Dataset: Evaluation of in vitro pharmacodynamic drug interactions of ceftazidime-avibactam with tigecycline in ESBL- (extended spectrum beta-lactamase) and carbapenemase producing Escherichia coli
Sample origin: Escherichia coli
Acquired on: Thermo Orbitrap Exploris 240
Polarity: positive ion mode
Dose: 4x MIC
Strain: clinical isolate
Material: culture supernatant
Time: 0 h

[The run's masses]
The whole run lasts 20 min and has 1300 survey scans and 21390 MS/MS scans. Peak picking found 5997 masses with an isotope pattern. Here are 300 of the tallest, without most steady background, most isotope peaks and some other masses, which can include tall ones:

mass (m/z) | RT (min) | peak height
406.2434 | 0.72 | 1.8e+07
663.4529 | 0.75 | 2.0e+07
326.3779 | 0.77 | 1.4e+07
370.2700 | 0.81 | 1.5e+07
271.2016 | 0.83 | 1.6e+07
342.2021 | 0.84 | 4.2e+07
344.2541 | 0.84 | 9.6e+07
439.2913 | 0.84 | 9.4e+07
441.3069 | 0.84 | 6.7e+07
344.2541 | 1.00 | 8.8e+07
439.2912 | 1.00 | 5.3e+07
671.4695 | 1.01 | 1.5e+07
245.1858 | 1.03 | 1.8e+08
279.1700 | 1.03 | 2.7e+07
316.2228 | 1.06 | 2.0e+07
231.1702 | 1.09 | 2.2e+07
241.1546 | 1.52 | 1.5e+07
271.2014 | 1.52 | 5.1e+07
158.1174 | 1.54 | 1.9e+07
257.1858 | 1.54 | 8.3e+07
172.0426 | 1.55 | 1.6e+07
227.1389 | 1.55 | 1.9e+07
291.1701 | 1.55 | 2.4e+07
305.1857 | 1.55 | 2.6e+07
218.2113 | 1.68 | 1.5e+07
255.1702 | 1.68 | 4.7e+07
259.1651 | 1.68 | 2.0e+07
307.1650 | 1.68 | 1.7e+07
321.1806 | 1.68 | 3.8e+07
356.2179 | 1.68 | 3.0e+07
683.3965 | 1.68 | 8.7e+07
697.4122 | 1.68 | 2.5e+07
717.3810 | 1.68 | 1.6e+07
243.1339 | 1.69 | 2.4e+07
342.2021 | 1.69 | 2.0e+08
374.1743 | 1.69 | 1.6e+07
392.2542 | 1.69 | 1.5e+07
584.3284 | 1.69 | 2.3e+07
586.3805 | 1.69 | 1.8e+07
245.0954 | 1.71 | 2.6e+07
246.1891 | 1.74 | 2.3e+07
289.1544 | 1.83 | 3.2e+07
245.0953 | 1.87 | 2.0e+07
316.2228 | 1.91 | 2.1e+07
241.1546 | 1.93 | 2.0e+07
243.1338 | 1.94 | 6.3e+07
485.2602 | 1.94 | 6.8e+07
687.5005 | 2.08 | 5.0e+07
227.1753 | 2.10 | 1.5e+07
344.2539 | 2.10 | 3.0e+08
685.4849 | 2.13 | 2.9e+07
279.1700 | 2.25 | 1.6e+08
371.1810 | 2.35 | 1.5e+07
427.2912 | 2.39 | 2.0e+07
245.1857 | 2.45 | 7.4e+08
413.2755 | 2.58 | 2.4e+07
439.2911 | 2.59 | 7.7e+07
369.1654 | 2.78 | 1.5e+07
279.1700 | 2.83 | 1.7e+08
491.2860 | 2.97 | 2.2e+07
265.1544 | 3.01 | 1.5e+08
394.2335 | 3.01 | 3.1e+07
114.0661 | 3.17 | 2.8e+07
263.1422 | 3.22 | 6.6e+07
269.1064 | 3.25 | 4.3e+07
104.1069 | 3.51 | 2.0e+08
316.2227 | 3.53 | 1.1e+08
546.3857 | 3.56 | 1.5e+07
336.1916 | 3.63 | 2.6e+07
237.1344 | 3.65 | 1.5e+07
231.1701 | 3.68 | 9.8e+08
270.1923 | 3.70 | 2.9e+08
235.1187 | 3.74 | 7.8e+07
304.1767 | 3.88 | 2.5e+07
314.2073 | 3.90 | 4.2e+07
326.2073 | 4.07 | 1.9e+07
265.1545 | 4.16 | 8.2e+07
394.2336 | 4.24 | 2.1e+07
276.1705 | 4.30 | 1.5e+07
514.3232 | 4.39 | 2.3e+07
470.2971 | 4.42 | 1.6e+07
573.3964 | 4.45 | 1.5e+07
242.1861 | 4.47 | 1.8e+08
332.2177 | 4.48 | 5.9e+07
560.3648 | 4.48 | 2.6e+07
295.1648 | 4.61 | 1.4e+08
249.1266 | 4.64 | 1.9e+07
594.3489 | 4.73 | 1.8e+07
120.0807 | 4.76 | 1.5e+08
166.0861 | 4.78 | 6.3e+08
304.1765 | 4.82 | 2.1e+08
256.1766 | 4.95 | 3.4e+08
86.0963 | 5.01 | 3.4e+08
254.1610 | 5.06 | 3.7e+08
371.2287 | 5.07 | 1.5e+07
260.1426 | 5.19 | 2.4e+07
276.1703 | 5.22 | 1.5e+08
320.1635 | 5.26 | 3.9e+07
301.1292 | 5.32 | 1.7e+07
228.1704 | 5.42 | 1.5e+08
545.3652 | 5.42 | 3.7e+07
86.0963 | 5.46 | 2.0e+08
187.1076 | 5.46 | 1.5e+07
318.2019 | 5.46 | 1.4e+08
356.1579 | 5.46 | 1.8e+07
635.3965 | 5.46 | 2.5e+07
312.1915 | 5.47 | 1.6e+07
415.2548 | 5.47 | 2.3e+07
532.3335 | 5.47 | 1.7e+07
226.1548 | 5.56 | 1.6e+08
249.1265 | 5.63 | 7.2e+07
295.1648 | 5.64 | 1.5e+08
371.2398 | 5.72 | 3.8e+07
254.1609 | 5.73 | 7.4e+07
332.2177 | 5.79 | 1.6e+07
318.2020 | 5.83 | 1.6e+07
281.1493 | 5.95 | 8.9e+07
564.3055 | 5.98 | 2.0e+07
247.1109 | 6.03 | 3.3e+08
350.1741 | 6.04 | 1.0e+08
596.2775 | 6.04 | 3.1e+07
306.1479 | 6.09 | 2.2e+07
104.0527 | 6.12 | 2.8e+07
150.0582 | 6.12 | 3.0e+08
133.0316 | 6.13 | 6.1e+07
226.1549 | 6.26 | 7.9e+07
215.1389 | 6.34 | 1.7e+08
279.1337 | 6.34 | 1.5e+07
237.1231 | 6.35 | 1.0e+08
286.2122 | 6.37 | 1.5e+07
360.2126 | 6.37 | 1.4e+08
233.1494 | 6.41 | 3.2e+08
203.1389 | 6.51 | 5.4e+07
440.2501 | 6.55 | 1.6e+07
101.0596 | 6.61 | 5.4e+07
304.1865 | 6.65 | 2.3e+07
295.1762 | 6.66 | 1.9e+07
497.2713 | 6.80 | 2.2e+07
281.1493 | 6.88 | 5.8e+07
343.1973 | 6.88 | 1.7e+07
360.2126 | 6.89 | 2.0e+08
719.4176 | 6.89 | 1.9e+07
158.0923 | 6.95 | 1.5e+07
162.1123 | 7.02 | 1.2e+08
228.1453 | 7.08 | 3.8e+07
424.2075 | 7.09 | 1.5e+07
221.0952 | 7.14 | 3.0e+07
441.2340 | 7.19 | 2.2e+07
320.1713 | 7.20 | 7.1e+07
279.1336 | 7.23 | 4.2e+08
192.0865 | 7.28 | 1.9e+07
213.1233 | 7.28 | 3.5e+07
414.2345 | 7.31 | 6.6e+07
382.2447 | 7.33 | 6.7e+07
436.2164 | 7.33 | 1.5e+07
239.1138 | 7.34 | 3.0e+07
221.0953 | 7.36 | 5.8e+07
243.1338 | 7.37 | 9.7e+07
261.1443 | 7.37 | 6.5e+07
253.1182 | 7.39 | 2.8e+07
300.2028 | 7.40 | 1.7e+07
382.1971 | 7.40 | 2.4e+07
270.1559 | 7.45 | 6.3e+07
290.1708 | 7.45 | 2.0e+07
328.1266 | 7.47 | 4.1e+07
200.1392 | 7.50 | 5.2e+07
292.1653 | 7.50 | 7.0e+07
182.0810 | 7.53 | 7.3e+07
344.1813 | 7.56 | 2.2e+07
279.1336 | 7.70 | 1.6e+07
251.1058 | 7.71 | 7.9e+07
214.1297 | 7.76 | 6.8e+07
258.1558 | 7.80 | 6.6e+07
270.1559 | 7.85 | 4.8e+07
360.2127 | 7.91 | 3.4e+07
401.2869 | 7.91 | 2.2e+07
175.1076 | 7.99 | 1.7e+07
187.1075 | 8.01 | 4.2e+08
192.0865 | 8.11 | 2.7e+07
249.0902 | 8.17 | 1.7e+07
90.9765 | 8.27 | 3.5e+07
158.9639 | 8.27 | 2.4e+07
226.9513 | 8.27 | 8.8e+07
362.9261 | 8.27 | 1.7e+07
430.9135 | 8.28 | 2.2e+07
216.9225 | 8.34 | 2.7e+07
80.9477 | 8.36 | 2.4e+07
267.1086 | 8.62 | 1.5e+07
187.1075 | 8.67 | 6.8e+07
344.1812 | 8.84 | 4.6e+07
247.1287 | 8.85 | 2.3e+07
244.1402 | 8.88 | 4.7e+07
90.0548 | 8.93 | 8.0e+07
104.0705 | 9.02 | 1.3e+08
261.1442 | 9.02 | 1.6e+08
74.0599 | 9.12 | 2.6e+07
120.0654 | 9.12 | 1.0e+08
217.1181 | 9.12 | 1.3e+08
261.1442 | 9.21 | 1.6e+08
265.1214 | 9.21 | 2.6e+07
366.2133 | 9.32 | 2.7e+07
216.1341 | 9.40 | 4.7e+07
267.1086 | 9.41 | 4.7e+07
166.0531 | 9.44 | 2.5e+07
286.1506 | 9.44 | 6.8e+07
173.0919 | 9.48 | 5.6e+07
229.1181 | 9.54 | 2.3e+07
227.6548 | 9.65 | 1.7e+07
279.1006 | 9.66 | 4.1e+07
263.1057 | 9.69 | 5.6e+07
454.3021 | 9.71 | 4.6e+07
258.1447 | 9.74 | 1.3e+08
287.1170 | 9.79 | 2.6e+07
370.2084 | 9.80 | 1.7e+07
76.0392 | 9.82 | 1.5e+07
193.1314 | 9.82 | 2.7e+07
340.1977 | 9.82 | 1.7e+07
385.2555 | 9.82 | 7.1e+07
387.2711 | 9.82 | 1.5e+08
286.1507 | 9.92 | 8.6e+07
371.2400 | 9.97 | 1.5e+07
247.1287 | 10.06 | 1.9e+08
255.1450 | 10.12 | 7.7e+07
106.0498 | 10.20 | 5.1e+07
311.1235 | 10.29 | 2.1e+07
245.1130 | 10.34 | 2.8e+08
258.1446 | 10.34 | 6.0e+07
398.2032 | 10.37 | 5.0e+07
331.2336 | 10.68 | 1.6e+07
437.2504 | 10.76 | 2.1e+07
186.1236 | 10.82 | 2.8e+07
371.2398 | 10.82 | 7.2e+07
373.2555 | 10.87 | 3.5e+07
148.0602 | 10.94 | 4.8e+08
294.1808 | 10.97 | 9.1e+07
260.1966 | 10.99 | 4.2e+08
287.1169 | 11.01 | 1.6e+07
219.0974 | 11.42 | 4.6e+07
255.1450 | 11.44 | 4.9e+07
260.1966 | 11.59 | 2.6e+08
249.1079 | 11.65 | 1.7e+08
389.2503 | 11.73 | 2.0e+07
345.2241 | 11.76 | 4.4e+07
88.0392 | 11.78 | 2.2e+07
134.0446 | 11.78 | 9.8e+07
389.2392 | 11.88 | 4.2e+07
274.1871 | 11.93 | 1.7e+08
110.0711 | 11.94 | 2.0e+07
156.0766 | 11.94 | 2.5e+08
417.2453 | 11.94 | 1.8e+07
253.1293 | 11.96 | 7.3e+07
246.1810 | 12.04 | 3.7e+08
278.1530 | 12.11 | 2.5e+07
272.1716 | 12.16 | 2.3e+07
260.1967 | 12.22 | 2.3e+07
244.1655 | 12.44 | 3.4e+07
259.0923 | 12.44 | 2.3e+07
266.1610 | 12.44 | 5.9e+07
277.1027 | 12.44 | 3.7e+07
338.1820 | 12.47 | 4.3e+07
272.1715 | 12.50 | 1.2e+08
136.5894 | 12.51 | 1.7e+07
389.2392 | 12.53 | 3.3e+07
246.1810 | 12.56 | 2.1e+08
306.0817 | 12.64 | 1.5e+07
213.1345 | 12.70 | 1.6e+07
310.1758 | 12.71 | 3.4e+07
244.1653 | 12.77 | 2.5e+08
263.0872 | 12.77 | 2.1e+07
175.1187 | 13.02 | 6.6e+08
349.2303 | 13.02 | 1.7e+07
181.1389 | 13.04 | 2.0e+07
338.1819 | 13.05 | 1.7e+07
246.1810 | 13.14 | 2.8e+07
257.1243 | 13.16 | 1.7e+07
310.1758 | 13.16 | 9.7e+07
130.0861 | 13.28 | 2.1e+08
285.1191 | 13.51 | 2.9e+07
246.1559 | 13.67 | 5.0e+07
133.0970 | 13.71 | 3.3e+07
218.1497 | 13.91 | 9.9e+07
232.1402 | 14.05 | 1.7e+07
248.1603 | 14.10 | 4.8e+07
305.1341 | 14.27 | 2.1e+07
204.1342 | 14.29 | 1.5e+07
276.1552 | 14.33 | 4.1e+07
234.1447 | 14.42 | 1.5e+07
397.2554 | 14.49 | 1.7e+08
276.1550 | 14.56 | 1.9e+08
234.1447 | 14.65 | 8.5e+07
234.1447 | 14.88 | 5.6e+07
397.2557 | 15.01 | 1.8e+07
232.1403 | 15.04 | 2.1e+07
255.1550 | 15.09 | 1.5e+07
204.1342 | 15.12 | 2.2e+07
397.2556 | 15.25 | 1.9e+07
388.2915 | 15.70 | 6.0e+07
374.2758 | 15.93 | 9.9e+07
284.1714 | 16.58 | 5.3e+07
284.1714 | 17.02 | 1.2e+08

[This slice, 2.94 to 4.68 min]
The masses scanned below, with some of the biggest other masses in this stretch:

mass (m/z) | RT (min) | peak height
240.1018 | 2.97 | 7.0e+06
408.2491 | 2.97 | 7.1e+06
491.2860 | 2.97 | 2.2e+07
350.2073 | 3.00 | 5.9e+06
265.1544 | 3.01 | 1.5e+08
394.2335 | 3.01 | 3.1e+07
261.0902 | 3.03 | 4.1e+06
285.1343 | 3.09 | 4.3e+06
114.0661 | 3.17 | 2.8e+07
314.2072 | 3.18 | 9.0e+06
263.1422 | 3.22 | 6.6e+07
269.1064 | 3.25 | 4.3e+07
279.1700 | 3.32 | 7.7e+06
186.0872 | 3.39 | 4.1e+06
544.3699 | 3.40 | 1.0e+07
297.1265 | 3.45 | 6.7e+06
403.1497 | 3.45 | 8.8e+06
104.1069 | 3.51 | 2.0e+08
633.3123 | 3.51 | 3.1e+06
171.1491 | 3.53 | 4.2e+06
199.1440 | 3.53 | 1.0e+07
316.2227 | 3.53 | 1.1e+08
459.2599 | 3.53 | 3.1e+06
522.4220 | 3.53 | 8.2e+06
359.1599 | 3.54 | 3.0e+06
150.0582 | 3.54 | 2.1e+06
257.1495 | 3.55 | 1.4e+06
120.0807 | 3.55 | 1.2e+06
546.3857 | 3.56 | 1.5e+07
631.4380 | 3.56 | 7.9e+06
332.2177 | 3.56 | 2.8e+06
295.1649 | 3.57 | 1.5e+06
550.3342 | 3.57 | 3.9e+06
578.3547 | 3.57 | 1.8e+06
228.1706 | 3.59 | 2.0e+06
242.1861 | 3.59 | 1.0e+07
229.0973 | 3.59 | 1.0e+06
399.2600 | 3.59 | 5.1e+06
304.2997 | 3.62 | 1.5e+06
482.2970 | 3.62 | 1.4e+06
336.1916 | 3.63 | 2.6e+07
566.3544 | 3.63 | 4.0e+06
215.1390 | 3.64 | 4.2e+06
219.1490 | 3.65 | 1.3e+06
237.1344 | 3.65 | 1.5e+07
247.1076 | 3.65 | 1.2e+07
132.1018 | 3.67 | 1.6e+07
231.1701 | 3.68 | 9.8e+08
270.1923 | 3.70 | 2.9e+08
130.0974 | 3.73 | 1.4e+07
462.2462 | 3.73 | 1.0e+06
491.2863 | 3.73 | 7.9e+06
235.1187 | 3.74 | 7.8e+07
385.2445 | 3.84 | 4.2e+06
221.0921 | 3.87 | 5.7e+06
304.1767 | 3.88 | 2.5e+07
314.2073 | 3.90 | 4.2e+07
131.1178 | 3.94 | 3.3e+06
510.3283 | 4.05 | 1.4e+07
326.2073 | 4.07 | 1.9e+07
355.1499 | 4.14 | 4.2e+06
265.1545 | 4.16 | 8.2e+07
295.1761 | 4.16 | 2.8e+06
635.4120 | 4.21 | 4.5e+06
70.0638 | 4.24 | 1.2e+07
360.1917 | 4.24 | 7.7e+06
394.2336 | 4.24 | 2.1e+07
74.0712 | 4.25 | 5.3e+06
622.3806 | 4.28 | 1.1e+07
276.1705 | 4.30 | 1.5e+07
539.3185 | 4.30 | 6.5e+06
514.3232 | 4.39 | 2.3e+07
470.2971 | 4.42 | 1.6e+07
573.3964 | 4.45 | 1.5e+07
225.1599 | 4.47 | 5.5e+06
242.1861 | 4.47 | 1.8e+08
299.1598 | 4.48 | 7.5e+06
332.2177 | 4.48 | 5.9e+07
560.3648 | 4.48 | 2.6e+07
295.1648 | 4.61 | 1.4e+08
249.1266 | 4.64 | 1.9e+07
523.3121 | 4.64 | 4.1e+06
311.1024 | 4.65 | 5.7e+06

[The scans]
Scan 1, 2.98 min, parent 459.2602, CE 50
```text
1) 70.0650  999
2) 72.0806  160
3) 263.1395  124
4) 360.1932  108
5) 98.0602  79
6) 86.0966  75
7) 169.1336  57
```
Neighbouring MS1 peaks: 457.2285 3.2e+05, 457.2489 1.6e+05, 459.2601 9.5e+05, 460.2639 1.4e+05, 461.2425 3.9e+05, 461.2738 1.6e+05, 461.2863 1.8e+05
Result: Likely formula C24H34N4O5 ([M+H]+, ion C24H35N4O5+). Estimated probability 1.00. Class: Polypeptides.
Ranked candidates for C24H34N4O5 [M+H]+:
  CC(C)C(N)C(=O)N1CCCC1C(=O)N1CCCC1C(=O)NC(Cc1ccccc1)C(=O)O (in silico), p=22%
  none of these, p=78%
Assigned peaks:
  263.1395 = C14H19N2O3+ (loss of C10H16N2O2)
  169.1336 = C9H17N2O+
  98.0602 = C5H8NO+
  86.0966 = C5H12N+
  72.0806 = C4H10N+
  70.0650 = C4H8N+

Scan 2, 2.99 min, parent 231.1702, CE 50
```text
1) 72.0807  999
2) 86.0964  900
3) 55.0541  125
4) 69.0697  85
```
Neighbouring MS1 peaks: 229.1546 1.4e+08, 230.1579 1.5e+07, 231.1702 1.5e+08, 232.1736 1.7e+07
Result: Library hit: ValylIsoleucine; C11H22N2O3; [M+H]+; CCC(C)C(NC(=O)C(N)C(C)C)C(=O)O. A positional isomer or stereoisomer could give the same spectrum. (Organic acids and derivatives / Carboxylic acids and derivatives).
Assigned peaks:
  86.0964 = C5H12N+ (loss of C6H11NO3)
  72.0807 = C4H10N+ (loss of C7H13NO3)
  55.0541 = C4H7+ (loss of C7H16N2O3)

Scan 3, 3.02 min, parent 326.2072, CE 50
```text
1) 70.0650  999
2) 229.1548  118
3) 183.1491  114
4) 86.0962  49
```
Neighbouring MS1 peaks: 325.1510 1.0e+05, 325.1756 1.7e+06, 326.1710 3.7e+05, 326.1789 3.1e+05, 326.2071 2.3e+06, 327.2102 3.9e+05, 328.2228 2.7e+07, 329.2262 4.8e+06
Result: Likely formula C16H27N3O4 ([M+H]+, ion C16H28N3O4+). Estimated probability 0.99.
Ranked candidates for C16H27N3O4 [M+H]+:
  Pro-Ile-Pro, CCC(C)C(NC(=O)C1CCCN1)C(=O)N1CCCC1C(=O)O, p=16%
  Ile-Pro-Pro, CCC(C)C(N)C(=O)N1CCCC1C(=O)N1CCCC1C(=O)O, p=8%
  Pro-Leu-Pro, CC(C)CC(NC(=O)C1CCCN1)C(=O)N1CCCC1C(=O)O, p=7%
  none of these, p=69%
Assigned peaks:
  229.1548 = C11H21N2O3+ (loss of C5H7NO)
  183.1491 = C10H19N2O+ (loss of C6H9NO3)
  86.0962 = C5H12N+
  70.0650 = C4H8N+

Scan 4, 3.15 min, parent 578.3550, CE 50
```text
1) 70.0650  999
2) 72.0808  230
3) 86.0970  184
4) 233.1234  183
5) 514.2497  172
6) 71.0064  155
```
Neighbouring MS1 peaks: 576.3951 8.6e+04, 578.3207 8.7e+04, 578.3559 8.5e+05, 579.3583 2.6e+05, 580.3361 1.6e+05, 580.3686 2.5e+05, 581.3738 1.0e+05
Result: By mass alone: 72.0808 C4H10N+, 70.0650 C4H8N+. Commonly read as 70.0650 (proline immonium), though other structures fit. Formula: undetermined. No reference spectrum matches.

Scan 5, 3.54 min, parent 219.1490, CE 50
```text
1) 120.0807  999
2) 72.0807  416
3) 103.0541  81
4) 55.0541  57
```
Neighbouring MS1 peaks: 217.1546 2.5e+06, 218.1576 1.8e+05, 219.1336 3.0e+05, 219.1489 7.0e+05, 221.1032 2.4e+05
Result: The ion is C13H19N2O+. Estimated probability 1.00.
Assigned peaks:
  120.0807 = C8H10N+ (loss of C5H9NO)
  103.0541 = C8H7+ (loss of C5H12N2O)
  72.0807 = C4H10N+ (loss of C9H9NO)
  55.0541 = C4H7+ (loss of C9H12N2O)

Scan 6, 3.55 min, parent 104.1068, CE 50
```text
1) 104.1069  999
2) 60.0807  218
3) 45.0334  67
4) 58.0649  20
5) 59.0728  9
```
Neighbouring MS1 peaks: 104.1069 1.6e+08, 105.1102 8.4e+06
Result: The ion is C5H14NO+. Estimated probability 1.00. Class: Organonitrogen compounds.
Assigned peaks:
  104.1069 = C5H14NO+ (precursor)
  60.0807 = C3H10N+ (loss of C2H4O)
  58.0649 = C3H8N+ (loss of C2H6O)
  45.0334 = C2H5O+ (loss of C3H9N)

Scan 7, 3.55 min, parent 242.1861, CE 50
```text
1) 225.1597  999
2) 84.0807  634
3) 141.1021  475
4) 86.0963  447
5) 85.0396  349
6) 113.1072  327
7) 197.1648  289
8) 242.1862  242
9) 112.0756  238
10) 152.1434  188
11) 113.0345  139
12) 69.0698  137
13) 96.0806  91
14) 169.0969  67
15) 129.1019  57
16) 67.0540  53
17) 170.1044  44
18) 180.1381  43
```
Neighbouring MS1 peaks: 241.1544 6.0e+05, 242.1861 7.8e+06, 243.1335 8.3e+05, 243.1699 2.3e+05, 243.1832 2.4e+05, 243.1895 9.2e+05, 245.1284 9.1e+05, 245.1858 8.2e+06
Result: The ion is C12H24N3O2+. Estimated probability 0.98.
Assigned peaks:
  242.1862 = C12H24N3O2+ (precursor)
  225.1597 = C12H21N2O2+ (loss of NH3)
  197.1648 = C11H21N2O+ (loss of CH3NO)
  180.1381 = C11H18NO+ (loss of CH6N2O)
  169.0969 = C8H13N2O2+ (loss of C4H11N)
  152.1434 = C10H18N+ (loss of C2H6N2O2)
  141.1021 = C7H13N2O+ (loss of C5H11NO)
  129.1019 = C6H13N2O+ (loss of C6H11NO)
  113.1072 = C6H13N2+ (loss of C6H11NO2)
  113.0345 = C4H5N2O2+ (loss of C8H19N)
  112.0756 = C6H10NO+ (loss of C6H14N2O)
  96.0806 = C6H10N+ (loss of C6H14N2O2)
  86.0963 = C5H12N+ (loss of C7H12N2O2)
  85.0396 = C3H5N2O+ (loss of C9H19NO)
  84.0807 = C5H10N+ (loss of C7H14N2O2)
  69.0698 = C5H9+ (loss of C7H15N3O2)
  67.0540 = C5H7+ (loss of C7H17N3O2)

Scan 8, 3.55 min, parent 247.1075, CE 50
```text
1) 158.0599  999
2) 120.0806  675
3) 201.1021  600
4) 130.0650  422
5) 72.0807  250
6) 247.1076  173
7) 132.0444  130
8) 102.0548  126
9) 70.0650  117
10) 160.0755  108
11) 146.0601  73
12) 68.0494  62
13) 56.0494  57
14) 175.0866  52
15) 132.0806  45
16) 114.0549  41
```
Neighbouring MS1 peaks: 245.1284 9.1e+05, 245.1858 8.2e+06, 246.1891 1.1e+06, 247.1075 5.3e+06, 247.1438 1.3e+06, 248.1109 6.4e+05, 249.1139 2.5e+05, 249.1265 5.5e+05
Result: Likely formula C13H14N2O3 ([M+H]+, ion C13H15N2O3+). Estimated probability 0.73.
Ranked candidates for C13H14N2O3 [M+H]+:
  CC1NC(C(=O)O)CC12C(=O)Nc1ccccc12 (in silico), p=15%
  none of these, p=85%
Assigned peaks:
  247.1076 = C13H15N2O3+ (precursor)
  201.1021 = C12H13N2O+ (loss of CH2O2)
  175.0866 = C10H11N2O+ (loss of C3H4O2)
  160.0755 = C10H10NO+ (loss of C3H5NO2)
  158.0599 = C10H8NO+ (loss of C3H7NO2)
  146.0601 = C9H8NO+ (loss of C4H7NO2)
  132.0806 = C9H10N+ (loss of C4H5NO3)
  132.0444 = C8H6NO+ (loss of C5H9NO2)
  130.0650 = C9H8N+ (loss of C4H7NO3)
  120.0806 = C8H10N+ (loss of C5H5NO3)
  114.0549 = C5H8NO2+ (loss of C8H7NO)
  102.0548 = C4H8NO2+ (loss of C9H7NO)
  72.0807 = C4H10N+ (loss of C9H5NO3)
  70.0650 = C4H8N+ (loss of C9H7NO3)
  68.0494 = C4H6N+ (loss of C9H9NO3)
  56.0494 = C3H6N+ (loss of C10H9NO3)

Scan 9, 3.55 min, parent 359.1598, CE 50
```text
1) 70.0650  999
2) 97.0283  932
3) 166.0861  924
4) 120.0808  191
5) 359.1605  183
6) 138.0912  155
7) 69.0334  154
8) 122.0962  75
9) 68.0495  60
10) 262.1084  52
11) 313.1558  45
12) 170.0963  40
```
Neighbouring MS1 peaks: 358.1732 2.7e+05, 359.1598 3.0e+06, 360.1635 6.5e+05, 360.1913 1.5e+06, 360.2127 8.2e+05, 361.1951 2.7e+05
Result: The ion is C19H23N2O5+. Estimated probability 0.96. Class: Carboxylic acids and derivatives.
Assigned peaks:
  359.1605 = C19H23N2O5+ (precursor)
  170.0963 = C12H12N+ (loss of C7H11NO5)
  166.0861 = C9H12NO2+ (loss of C10H11NO3)
  138.0912 = C8H12NO+
  122.0962 = C8H12N+
  120.0808 = C8H10N+
  97.0283 = C5H5O2+
  70.0650 = C4H8N+
  69.0334 = C4H5O+
  68.0495 = C4H6N+

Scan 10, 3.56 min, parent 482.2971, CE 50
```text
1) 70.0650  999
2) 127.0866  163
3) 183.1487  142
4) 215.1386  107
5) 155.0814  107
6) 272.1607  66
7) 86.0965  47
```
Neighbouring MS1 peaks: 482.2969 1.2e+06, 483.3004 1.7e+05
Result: Likely formula C23H39N5O6 ([M+H]+, ion C23H40N5O6+). Estimated probability 0.99. Class: Polypeptides.
Ranked candidates for C23H39N5O6 [M+H]+:
  CC(C)CC(NC(=O)C1CCCN1)C(=O)NCC(=O)N1CCCC1C(=O)NC(C(=O)O)C(C)C (in silico), p=10%
  CCC(C)C(NC(=O)C1CCCN1)C(=O)NCC(=O)N1CCCC1C(=O)NC(C(=O)O)C(C)C (in silico), p=6%
  none of these, p=84%
Assigned peaks:
  272.1607 = C12H22N3O4+
  215.1386 = C10H19N2O3+
  183.1487 = C10H19N2O+
  155.0814 = C7H11N2O2+
  127.0866 = C6H11N2O+
  86.0965 = C5H12N+
  70.0650 = C4H8N+

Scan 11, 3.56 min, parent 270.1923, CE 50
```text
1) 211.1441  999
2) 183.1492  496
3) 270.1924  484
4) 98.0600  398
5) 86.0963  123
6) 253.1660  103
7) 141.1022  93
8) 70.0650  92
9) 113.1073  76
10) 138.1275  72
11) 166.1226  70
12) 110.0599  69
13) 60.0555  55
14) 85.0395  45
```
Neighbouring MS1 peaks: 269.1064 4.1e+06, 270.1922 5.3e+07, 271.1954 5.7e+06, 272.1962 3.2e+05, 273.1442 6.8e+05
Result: Likely formula C12H23N5O2 ([M+H]+, ion C12H24N5O2+). Estimated probability 1.00. Class: Carboxylic acids and derivatives.
Ranked candidates for C12H23N5O2 [M+H]+:
  cyclo(L-Leu-Arg), CC(C)CC1NC(=O)C(CCCNC(=N)N)NC1=O, p=44%
  CCC(C)C1NC(=O)C(CCCNC(=N)N)NC1=O (in silico), p=7%
  none of these, p=49%
Assigned peaks:
  270.1924 = C12H24N5O2+ (precursor)
  253.1660 = C12H21N4O2+ (loss of NH3)
  211.1441 = C11H19N2O2+ (loss of CH5N3)
  183.1492 = C10H19N2O+ (loss of C2H5N3O)
  166.1226 = C10H16NO+ (loss of C2H8N4O)
  141.1022 = C7H13N2O+ (loss of C5H11N3O)
  138.1275 = C9H16N+ (loss of C3H8N4O2)
  113.1073 = C6H13N2+ (loss of C6H11N3O2)
  110.0599 = C6H8NO+ (loss of C6H16N4O)
  98.0600 = C5H8NO+ (loss of C7H16N4O)
  86.0963 = C5H12N+ (loss of C7H12N4O2)
  85.0395 = C3H5N2O+ (loss of C9H19N3O)
  70.0650 = C4H8N+

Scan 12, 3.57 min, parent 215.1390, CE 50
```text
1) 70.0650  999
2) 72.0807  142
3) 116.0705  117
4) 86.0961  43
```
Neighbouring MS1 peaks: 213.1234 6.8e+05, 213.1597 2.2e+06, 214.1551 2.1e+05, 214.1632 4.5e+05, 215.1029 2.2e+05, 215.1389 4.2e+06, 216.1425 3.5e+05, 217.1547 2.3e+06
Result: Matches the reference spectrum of H-Pro-Val-OH. Formula C10H18N2O3, ion [M+H]+, structure CC(C)C(NC(=O)C1CCCN1)C(=O)O.
Assigned peaks:
  116.0705 = C5H10NO2+ (loss of C5H9NO)
  86.0961 = C5H12N+ (loss of C5H7NO3)
  72.0807 = C4H10N+ valine immonium
  70.0650 = C4H8N+ pyrrolinium (proline/pyrrolidine immonium)

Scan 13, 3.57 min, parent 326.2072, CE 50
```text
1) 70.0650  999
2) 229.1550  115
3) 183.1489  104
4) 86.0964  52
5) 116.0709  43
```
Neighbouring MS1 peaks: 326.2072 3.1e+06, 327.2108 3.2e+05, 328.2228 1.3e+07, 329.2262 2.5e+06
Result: Likely formula C16H27N3O4 ([M+H]+, ion C16H28N3O4+). Estimated probability 0.99.
Ranked candidates for C16H27N3O4 [M+H]+:
  Pro-Ile-Pro, CCC(C)C(NC(=O)C1CCCN1)C(=O)N1CCCC1C(=O)O, p=16%
  Ile-Pro-Pro, CCC(C)C(N)C(=O)N1CCCC1C(=O)N1CCCC1C(=O)O, p=8%
  Pro-Leu-Pro, CC(C)CC(NC(=O)C1CCCN1)C(=O)N1CCCC1C(=O)O, p=7%
  none of these, p=69%
Assigned peaks:
  229.1550 = C11H21N2O3+ (loss of C5H7NO)
  183.1489 = C10H19N2O+ (loss of C6H9NO3)
  116.0709 = C5H10NO2+
  86.0964 = C5H12N+
  70.0650 = C4H8N+

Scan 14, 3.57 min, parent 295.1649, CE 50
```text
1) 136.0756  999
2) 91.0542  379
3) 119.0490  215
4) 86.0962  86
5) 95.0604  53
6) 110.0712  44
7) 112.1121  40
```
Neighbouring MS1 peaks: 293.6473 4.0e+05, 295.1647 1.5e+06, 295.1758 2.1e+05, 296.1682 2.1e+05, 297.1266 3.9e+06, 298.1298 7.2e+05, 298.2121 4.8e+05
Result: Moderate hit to H-Tyr-Ile-OH, CCC(C)C(NC(=O)C(N)Cc1ccc(O)cc1)C(=O)O; C15H22N2O4 as [M+H]+. The formula is firmer than the structure. The spectrum does not separate it from H-Tyr-Leu-OH (CC(C)CC(NC(=O)C(N)Cc1ccc(O)cc1)C(=O)O). Class: Organic acids and derivatives / Carboxylic acids and derivatives.
Assigned peaks:
  136.0756 = C8H10NO+ (loss of C7H13NO3)
  119.0490 = C8H7O+ (loss of C7H16N2O3)
  91.0542 = C7H7+
  86.0962 = C5H12N+

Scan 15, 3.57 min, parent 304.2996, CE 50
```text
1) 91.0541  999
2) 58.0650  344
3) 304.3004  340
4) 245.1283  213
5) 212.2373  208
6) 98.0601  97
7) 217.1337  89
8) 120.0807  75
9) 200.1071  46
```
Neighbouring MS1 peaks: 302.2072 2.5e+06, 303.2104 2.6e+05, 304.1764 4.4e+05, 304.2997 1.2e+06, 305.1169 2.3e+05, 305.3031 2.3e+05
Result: Benzododecinium, CCCCCCCCCCCC[N+](C)(C)Cc1ccccc1 or a close isomer (C21H38N, [M]+). Estimated probability 0.98.
Assigned peaks:
  304.3004 = C21H38N+ (precursor)
  212.2373 = C14H30N+ (loss of C7H8)
  120.0807 = C8H10N+ (loss of C13H28)
  91.0541 = C7H7+
  58.0650 = C3H8N+

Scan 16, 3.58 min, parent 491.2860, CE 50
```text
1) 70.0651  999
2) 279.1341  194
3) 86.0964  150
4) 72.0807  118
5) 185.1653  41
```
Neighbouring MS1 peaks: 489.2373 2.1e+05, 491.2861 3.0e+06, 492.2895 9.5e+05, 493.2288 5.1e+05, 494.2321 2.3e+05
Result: Likely formula C25H38N4O6 ([M+H]+, ion C25H39N4O6+). Estimated probability 1.00.
Ranked candidates for C25H38N4O6 [M+H]+:
  CC(C)CC(NC(=O)C(N)C(C)C)C(=O)N1CCCC1C(=O)NC(Cc1ccc(O)cc1)C(=O)O (in silico), p=7%
  CCC(C)C(NC(=O)C(N)C(C)C)C(=O)N1CCCC1C(=O)NC(Cc1ccc(O)cc1)C(=O)O (in silico), p=5%
  none of these, p=88%
Assigned peaks:
  279.1341 = C14H19N2O4+
  185.1653 = C10H21N2O+
  86.0964 = C5H12N+
  72.0807 = C4H10N+
  70.0651 = C4H8N+

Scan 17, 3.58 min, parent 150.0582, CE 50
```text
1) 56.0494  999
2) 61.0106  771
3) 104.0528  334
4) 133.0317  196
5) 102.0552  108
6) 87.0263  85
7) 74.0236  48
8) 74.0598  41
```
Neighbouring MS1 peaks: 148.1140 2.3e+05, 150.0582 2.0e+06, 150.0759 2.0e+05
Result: Level 2: Methionine | C5H11NO2S | [M+H]+ | CSCCC(N)C(=O)O. Belongs to Organic acids and derivatives / Carboxylic acids and derivatives.
Assigned peaks:
  133.0317 = C5H9O2S+ (loss of NH3)
  104.0528 = C4H10NS+ (loss of CH2O2)
  102.0552 = C4H8NO2+ (loss of CH4S)
  87.0263 = C4H7S+ (loss of CH5NO2)
  74.0598 = C3H8NO+ (loss of C2H4OS)
  74.0236 = C2H4NO2+ (loss of C3H8S)
  61.0106 = C2H5S+ (loss of C3H7NO2)
  56.0494 = C3H6N+ (loss of C2H6O2S)

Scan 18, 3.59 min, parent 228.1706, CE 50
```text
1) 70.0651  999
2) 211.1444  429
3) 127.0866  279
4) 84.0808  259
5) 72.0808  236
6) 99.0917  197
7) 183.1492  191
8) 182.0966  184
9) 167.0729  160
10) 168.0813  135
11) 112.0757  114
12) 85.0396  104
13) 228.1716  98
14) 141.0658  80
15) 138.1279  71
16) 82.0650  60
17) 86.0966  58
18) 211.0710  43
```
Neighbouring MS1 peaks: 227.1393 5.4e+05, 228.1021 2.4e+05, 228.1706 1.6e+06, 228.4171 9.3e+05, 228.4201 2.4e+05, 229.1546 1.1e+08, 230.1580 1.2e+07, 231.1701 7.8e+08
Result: The ion is C11H22N3O2+. Estimated probability 0.99.
Ranked candidates for C11H21N3O2 [M+H]+:
  CC(C)CC1NC(=O)C(CCCN)NC1=O (in silico), p=7%
  3-(4-aminobutyl)-6-propan-2-ylpiperazine-2,5-dione, CC(C)C1NC(=O)C(CCCCN)NC1=O (in silico), p=4%
  none of these, p=89%
Assigned peaks:
  228.1716 = C11H22N3O2+ (precursor)
  211.1444 = C11H19N2O2+ (loss of NH3)
  183.1492 = C10H19N2O+ (loss of CH3NO)
  141.0658 = C6H9N2O2+ (loss of C5H13N)
  138.1279 = C9H16N+ (loss of C2H6N2O2)
  127.0866 = C6H11N2O+ (loss of C5H11NO)
  112.0757 = C6H10NO+ (loss of C5H12N2O)
  99.0917 = C5H11N2+ (loss of C6H11NO2)
  86.0966 = C5H12N+ (loss of C6H10N2O2)
  85.0396 = C3H5N2O+ (loss of C8H17NO)
  84.0808 = C5H10N+ (loss of C6H12N2O2)
  82.0650 = C5H8N+ (loss of C6H14N2O2)
  72.0808 = C4H10N+ (loss of C7H12N2O2)
  70.0651 = C4H8N+ (loss of C7H14N2O2)

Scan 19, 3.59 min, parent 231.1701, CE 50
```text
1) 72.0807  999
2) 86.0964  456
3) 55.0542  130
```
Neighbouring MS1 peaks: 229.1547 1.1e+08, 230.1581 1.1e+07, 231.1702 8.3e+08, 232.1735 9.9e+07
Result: Likely formula C11H22N2O3 ([M+H]+, ion C11H23N2O3+). Estimated probability 1.00. Class: Carboxylic acids and derivatives.
Ranked candidates for C11H22N2O3 [M+H]+:
  Valylleucine, CC(C)CC(NC(=O)C(N)C(C)C)C(=O)O, p=8%
  ValylIsoleucine, CCC(C)C(NC(=O)C(N)C(C)C)C(=O)O, p=5%
  none of these, p=87%
Assigned peaks:
  86.0964 = C5H12N+ (loss of C6H11NO3)
  72.0807 = C4H10N+ (loss of C7H13NO3)
  55.0542 = C4H7+ (loss of C7H16N2O3)

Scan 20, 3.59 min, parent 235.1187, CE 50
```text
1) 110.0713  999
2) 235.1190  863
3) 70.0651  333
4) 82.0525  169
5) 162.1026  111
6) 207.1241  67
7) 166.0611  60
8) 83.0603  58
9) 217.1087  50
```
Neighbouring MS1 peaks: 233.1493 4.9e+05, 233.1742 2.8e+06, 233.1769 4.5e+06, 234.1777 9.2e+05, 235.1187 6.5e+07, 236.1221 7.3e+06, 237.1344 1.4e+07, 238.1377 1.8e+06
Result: [M+H]+ of Cyclo(his-pro) (C11H14N4O2); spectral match. O=C1NC(Cc2cnc[nH]2)C(=O)N2CCCC12. (Organic acids and derivatives / Carboxylic acids and derivatives).
Assigned peaks:
  235.1190 = C11H15N4O2+ (precursor)
  217.1087 = C11H13N4O+ (loss of H2O)
  207.1241 = C10H15N4O+ (loss of CO)
  166.0611 = C7H8N3O2+ (loss of C4H7N)
  162.1026 = C9H12N3+ (loss of C2H3NO2)
  110.0713 = C5H8N3+ (loss of C6H7NO2)
  83.0603 = C4H7N2+ (loss of C7H8N2O2)
  70.0651 = C4H8N+ (loss of C7H7N3O2)

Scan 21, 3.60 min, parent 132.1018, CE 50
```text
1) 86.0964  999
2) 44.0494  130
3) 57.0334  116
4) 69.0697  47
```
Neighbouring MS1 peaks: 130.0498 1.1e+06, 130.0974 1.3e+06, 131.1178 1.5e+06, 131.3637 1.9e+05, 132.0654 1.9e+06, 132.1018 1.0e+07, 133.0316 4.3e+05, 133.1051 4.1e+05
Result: Level 3: C6H13NO2 | [M+H]+ | Leucine or isomer | CC(C)CC(N)C(=O)O Alternative with the same formula: Norleucine (CCCCC(N)C(=O)O). (Organic acids and derivatives / Carboxylic acids and derivatives).
Assigned peaks:
  86.0964 = C5H12N+ (loss of CH2O2)
  69.0697 = C5H9+ (loss of CH5NO2)
  44.0494 = C2H6N+ (loss of C4H8O2)

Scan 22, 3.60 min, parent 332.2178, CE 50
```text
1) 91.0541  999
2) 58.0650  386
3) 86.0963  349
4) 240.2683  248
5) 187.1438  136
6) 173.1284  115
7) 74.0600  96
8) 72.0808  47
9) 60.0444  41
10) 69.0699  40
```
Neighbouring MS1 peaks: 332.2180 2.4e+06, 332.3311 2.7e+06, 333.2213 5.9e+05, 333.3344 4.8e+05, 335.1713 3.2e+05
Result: Likely formula C15H29N3O5 ([M+H]+, ion C15H30N3O5+). Estimated probability 0.97.
Ranked candidates for C15H29N3O5 [M+H]+:
  Ile-Thr-Val, CCC(C)C(N)C(=O)NC(C(=O)NC(C(=O)O)C(C)C)C(C)O, p=50%
  Leu-Thr-Val, CC(C)CC(N)C(=O)NC(C(=O)NC(C(=O)O)C(C)C)C(C)O, p=8%
  none of these, p=42%
Assigned peaks:
  187.1438 = C9H19N2O2+ (loss of C6H11NO3)
  173.1284 = C8H17N2O2+ (loss of C7H13NO3)
  91.0541 = C7H7+
  86.0963 = C5H12N+
  74.0600 = C3H8NO+
  72.0808 = C4H10N+
  69.0699 = C5H9+
  60.0444 = C2H6NO+
  58.0650 = C3H8N+

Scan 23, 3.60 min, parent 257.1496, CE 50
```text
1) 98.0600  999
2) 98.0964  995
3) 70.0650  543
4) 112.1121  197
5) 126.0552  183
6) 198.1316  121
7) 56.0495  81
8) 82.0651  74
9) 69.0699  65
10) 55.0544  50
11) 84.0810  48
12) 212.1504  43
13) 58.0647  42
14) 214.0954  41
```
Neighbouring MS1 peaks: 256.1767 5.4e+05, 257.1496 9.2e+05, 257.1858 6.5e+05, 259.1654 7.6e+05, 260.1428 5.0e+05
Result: The ion is C12H21N2O4+. Estimated probability 0.90. Class: Carboxylic acids and derivatives.
Ranked candidates for C12H20N2O4 [M+H]+:
  CCC(C)C(NC(=O)C1CCCN1C=O)C(=O)O (in silico), p=6%
  CC(C)CC(NC(=O)C1CCCN1C=O)C(=O)O (in silico), p=4%
  none of these, p=90%
Assigned peaks:
  126.0552 = C6H8NO2+ (loss of C6H13NO2)
  112.1121 = C7H14N+ (loss of C5H7NO4)
  98.0964 = C6H12N+ (loss of C6H9NO4)
  98.0600 = C5H8NO+ (loss of C7H13NO3)
  84.0810 = C5H10N+ (loss of C7H11NO4)
  82.0651 = C5H8N+ (loss of C7H13NO4)
  70.0650 = C4H8N+ (loss of C8H13NO4)
  69.0699 = C5H9+ (loss of C7H12N2O4)
  58.0647 = C3H8N+ (loss of C9H13NO4)
  56.0495 = C3H6N+
  55.0544 = C4H7+

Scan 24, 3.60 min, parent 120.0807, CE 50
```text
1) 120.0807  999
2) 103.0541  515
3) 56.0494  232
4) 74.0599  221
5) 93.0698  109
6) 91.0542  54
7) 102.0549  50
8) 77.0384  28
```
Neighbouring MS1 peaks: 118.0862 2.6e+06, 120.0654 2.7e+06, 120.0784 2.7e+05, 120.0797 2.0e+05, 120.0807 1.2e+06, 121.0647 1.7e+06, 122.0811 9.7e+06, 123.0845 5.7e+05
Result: The ion is C8H10N+. Possibly formed in the source. Estimated probability 1.00.
Assigned peaks:
  120.0807 = C8H10N+ (precursor)
  103.0541 = C8H7+ (loss of NH3)
  93.0698 = C7H9+ (loss of HCN)
  91.0542 = C7H7+ (loss of CH3N)
  77.0384 = C6H5+ (loss of C2H5N)
  56.0494 = C3H6N+ (loss of C5H4)

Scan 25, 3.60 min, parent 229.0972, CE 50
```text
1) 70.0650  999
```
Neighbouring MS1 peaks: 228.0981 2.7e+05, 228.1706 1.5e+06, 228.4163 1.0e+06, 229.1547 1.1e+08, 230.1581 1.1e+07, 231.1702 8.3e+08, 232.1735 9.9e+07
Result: The ion is C13H13N2O2+. Another ion of the same compound would help confirm this. Estimated probability 0.92.
Assigned peaks:
  70.0650 = C4H8N+ (loss of C9H5NO2)

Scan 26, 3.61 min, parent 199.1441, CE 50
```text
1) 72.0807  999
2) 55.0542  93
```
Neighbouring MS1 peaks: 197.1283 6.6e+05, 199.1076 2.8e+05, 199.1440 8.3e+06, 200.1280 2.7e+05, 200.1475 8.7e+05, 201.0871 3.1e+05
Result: The ion is C10H19N2O2+. Estimated probability 1.00.
Assigned peaks:
  72.0807 = C4H10N+ (loss of C6H9NO2)
  55.0542 = C4H7+ (loss of C6H12N2O2)

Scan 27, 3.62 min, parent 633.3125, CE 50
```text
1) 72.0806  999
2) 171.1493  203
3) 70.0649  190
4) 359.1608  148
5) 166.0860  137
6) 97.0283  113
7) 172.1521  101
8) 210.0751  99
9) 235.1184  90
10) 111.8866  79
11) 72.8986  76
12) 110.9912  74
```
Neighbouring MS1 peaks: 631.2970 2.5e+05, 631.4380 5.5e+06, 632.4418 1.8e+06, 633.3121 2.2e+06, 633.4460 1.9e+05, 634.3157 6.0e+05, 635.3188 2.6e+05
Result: Best formula C33H41FN8O2S as [M+H]+; not identified further.
Assigned peaks:
  359.1608 = C20H19N6O+
  235.1184 = C11H15N4O2+
  210.0751 = C11H13FNS+
  171.1493 = C9H19N2O+
  110.9912 = C2H4FO2S+
  97.0283 = C5H5O2+
  72.0806 = C4H10N+
  70.0649 = C4H8N+

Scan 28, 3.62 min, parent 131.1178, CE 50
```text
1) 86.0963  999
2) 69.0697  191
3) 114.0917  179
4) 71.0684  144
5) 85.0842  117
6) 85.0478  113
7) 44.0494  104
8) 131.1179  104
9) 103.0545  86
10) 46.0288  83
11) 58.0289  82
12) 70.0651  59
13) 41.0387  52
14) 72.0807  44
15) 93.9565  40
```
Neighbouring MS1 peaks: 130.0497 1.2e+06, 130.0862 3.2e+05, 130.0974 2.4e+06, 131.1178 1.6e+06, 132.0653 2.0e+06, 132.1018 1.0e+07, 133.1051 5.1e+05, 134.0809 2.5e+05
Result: Likely formula C6H14N2O ([M+H]+, ion C6H15N2O+). Estimated probability 0.96. Class: Carboxylic acids and derivatives.
Ranked candidates for C6H14N2O [M+H]+:
  N-(5-aminopentyl)formamide, NCCCCCNC=O, p=45%
  none of these, p=55%
Assigned peaks:
  131.1179 = C6H15N2O+ (precursor)
  114.0917 = C6H12NO+ (loss of NH3)
  86.0963 = C5H12N+ (loss of CH3NO)
  72.0807 = C4H10N+ (loss of C2H5NO)
  70.0651 = C4H8N+ (loss of C2H7NO)
  69.0697 = C5H9+ (loss of CH6N2O)
  58.0289 = C2H4NO+ (loss of C4H11N)
  46.0288 = CH4NO+ (loss of C5H11N)
  44.0494 = C2H6N+ (loss of C4H9NO)
  41.0387 = C3H5+ (loss of C3H10N2O)

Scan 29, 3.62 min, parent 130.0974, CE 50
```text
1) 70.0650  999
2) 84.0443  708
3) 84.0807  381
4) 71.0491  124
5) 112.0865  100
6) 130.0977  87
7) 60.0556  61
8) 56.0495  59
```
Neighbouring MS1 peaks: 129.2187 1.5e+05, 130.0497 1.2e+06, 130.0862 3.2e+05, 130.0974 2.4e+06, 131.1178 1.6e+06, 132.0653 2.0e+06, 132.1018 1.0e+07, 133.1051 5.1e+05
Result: Likely formula C5H11N3O ([M+H]+, ion C5H12N3O+). Estimated probability 0.80.
Ranked candidates for C5H11N3O [M+H]+:
  4-guanidinobutanal, N=C(N)NCCCC=O, p=28%
  2-hydroxypyrrolidine-1-carboximidamide, N=C(N)N1CCCC1O, p=15%
  none of these, p=57%
Assigned peaks:
  130.0977 = C5H12N3O+ (precursor)
  112.0865 = C5H10N3+ (loss of H2O)
  84.0443 = C4H6NO+ (loss of CH6N2)
  71.0491 = C4H7O+ (loss of CH5N3)
  70.0650 = C4H8N+ (loss of CH4N2O)
  56.0495 = C3H6N+ (loss of C2H6N2O)

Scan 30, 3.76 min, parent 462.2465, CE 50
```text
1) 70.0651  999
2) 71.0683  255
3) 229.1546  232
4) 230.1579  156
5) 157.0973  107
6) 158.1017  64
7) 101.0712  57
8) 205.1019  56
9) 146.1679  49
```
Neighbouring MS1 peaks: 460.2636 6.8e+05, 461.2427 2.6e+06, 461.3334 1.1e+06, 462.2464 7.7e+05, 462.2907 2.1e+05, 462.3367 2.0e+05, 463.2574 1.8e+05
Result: The ion is C20H37N4O6S+. Estimated probability 0.91. Class: Carboxylic acids and derivatives. The selected precursor is its M+1 isotope peak.

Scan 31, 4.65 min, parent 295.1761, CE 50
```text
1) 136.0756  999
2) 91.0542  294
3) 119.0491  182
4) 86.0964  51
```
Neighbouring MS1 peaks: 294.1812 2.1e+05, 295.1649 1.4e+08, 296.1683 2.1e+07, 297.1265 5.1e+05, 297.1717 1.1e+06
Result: Tentative composition C14H23N4O3+. Estimated probability 0.64. The spectrum may be mixed.
Assigned peaks:
  136.0756 = C8H10NO+ (loss of C6H13N3O2)
  119.0491 = C8H7O+ (loss of C6H16N4O2)
  91.0542 = C7H7+
  86.0964 = C5H12N+

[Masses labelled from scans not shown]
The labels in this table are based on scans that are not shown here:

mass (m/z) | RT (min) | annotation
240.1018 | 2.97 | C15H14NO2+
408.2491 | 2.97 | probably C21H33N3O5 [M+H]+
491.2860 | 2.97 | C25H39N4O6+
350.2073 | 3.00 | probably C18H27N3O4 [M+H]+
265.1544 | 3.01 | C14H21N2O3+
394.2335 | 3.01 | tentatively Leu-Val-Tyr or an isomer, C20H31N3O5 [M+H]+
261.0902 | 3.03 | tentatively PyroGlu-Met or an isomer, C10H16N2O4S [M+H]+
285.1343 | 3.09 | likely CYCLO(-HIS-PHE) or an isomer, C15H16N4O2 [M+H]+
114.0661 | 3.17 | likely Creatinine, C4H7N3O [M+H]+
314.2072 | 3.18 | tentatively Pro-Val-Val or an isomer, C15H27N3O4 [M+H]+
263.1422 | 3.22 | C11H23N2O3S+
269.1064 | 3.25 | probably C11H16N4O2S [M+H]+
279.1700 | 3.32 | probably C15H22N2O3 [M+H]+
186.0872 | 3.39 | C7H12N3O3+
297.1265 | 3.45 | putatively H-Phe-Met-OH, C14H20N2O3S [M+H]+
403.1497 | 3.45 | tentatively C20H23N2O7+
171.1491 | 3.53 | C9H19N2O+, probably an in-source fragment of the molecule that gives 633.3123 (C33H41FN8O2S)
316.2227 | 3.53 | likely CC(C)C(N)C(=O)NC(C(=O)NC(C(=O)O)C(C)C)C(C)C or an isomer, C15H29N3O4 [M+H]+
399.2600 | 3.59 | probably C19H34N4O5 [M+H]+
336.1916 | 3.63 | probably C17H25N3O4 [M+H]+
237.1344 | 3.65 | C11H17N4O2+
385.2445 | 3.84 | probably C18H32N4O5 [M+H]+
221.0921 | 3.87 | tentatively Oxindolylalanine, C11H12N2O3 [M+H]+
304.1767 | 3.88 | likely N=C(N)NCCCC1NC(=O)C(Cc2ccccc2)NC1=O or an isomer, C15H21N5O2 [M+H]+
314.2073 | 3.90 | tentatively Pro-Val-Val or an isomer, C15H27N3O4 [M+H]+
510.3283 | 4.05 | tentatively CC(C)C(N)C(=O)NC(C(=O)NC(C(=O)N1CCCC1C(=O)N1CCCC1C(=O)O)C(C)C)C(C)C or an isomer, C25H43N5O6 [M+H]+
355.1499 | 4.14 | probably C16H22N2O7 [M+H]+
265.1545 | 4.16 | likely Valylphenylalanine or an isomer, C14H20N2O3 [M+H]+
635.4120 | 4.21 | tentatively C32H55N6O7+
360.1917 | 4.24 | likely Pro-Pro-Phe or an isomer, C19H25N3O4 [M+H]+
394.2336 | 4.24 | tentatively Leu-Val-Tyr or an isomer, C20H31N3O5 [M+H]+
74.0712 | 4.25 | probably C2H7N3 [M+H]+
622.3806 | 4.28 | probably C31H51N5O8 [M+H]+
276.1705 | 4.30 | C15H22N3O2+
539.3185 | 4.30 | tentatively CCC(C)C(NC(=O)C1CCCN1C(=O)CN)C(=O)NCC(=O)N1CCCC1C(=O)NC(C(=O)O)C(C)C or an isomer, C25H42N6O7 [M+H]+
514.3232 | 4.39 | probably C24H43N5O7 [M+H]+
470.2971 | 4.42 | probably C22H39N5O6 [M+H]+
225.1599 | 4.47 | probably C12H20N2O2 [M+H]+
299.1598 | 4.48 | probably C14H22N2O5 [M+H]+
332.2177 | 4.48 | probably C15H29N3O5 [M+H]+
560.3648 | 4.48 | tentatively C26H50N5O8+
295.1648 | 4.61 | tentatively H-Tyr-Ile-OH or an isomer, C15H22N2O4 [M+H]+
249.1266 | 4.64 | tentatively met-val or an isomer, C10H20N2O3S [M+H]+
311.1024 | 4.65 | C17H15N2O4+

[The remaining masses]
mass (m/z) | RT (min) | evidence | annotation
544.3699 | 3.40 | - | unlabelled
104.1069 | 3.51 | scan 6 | C5H14NO+
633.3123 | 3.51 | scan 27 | probably C33H41FN8O2S [M+H]+
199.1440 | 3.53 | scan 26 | C10H19N2O2+
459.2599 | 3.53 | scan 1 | probably C24H34N4O5 [M+H]+
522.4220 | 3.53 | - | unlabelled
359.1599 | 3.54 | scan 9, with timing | C19H23N2O5+, probably an in-source fragment of the molecule that gives 633.3123 (C33H41FN8O2S)
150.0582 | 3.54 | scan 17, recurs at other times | putatively Methionine, C5H11NO2S [M+H]+ (perhaps background, or a peak's tail)
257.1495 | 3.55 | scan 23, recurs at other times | C12H21N2O4+ (perhaps background, or a peak's tail)
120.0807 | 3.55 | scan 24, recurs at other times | C8H10N+ (perhaps background, or a peak's tail)
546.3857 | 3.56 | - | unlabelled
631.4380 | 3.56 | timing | probably [2M+H]+ of the molecule that gives 316.2227 (likely CC(C)C(N)C(=O)NC(C(=O)NC(C(=O)O)C(C)C)C(C)C or an isomer)
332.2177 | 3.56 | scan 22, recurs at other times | probably C15H29N3O5 [M+H]+ (perhaps background, or a peak's tail)
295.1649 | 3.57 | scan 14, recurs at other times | tentatively H-Tyr-Ile-OH or an isomer, C15H22N2O4 [M+H]+ (perhaps background, or a peak's tail)
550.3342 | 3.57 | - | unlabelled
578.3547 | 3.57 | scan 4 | unlabelled
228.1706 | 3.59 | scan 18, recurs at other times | C11H22N3O2+ (perhaps background, or a peak's tail)
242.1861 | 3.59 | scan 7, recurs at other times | C12H24N3O2+ (perhaps background, or a peak's tail)
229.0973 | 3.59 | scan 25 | probably C13H13N2O2+
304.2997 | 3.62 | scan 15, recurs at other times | Benzododecinium or an isomer, C21H38N [M]+, usually a lab contaminant (perhaps background, or a peak's tail)
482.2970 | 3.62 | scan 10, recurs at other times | probably C23H39N5O6 [M+H]+ (perhaps background, or a peak's tail)
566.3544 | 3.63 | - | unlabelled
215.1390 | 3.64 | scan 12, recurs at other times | putatively H-Pro-Val-OH, C10H18N2O3 [M+H]+ (perhaps background, or a peak's tail)
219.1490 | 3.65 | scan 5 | C13H19N2O+
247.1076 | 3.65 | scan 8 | probably C13H14N2O3 [M+H]+
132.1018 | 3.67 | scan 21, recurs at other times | tentatively Leucine or an isomer, C6H13NO2 [M+H]+ (perhaps background, or a peak's tail)
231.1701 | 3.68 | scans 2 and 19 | putatively ValylIsoleucine or an isomer, C11H22N2O3 [M+H]+
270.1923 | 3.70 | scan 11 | probably C12H23N5O2 [M+H]+
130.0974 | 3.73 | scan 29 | probably C5H11N3O [M+H]+
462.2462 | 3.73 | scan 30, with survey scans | probably an isotope peak of 461.2426
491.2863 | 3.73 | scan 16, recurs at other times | probably C25H38N4O6 [M+H]+ (perhaps background, or a peak's tail)
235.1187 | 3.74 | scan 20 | putatively Cyclo(his-pro), C11H14N4O2 [M+H]+
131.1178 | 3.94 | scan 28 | probably C6H14N2O [M+H]+
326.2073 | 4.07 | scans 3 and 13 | probably C16H27N3O4 [M+H]+
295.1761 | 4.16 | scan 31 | tentatively C14H23N4O3+ (the spectrum may be mixed)
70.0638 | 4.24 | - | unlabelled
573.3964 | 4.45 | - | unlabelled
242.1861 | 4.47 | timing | probably [M+NH4]+ of the molecule that gives 225.1599 (C12H20N2O2)
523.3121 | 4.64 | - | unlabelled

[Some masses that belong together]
- At 3.51 min, 3 masses probably come from one molecule, C33H41FN8O2S: 633.3123 [M+H]+, 171.1491 fragment and 359.1599 fragment.
- At 3.53 min, 2 masses probably come from one molecule, likely CC(C)C(N)C(=O)NC(C(=O)NC(C(=O)O)C(C)C)C(C)C or an isomer (C15H29N3O4): 316.2227 [M+H]+ and 631.4380 [2M+H]+.
- At 4.47 min, 2 masses probably come from one molecule, C12H20N2O2: 225.1599 [M+H]+ and 242.1861 [M+NH4]+.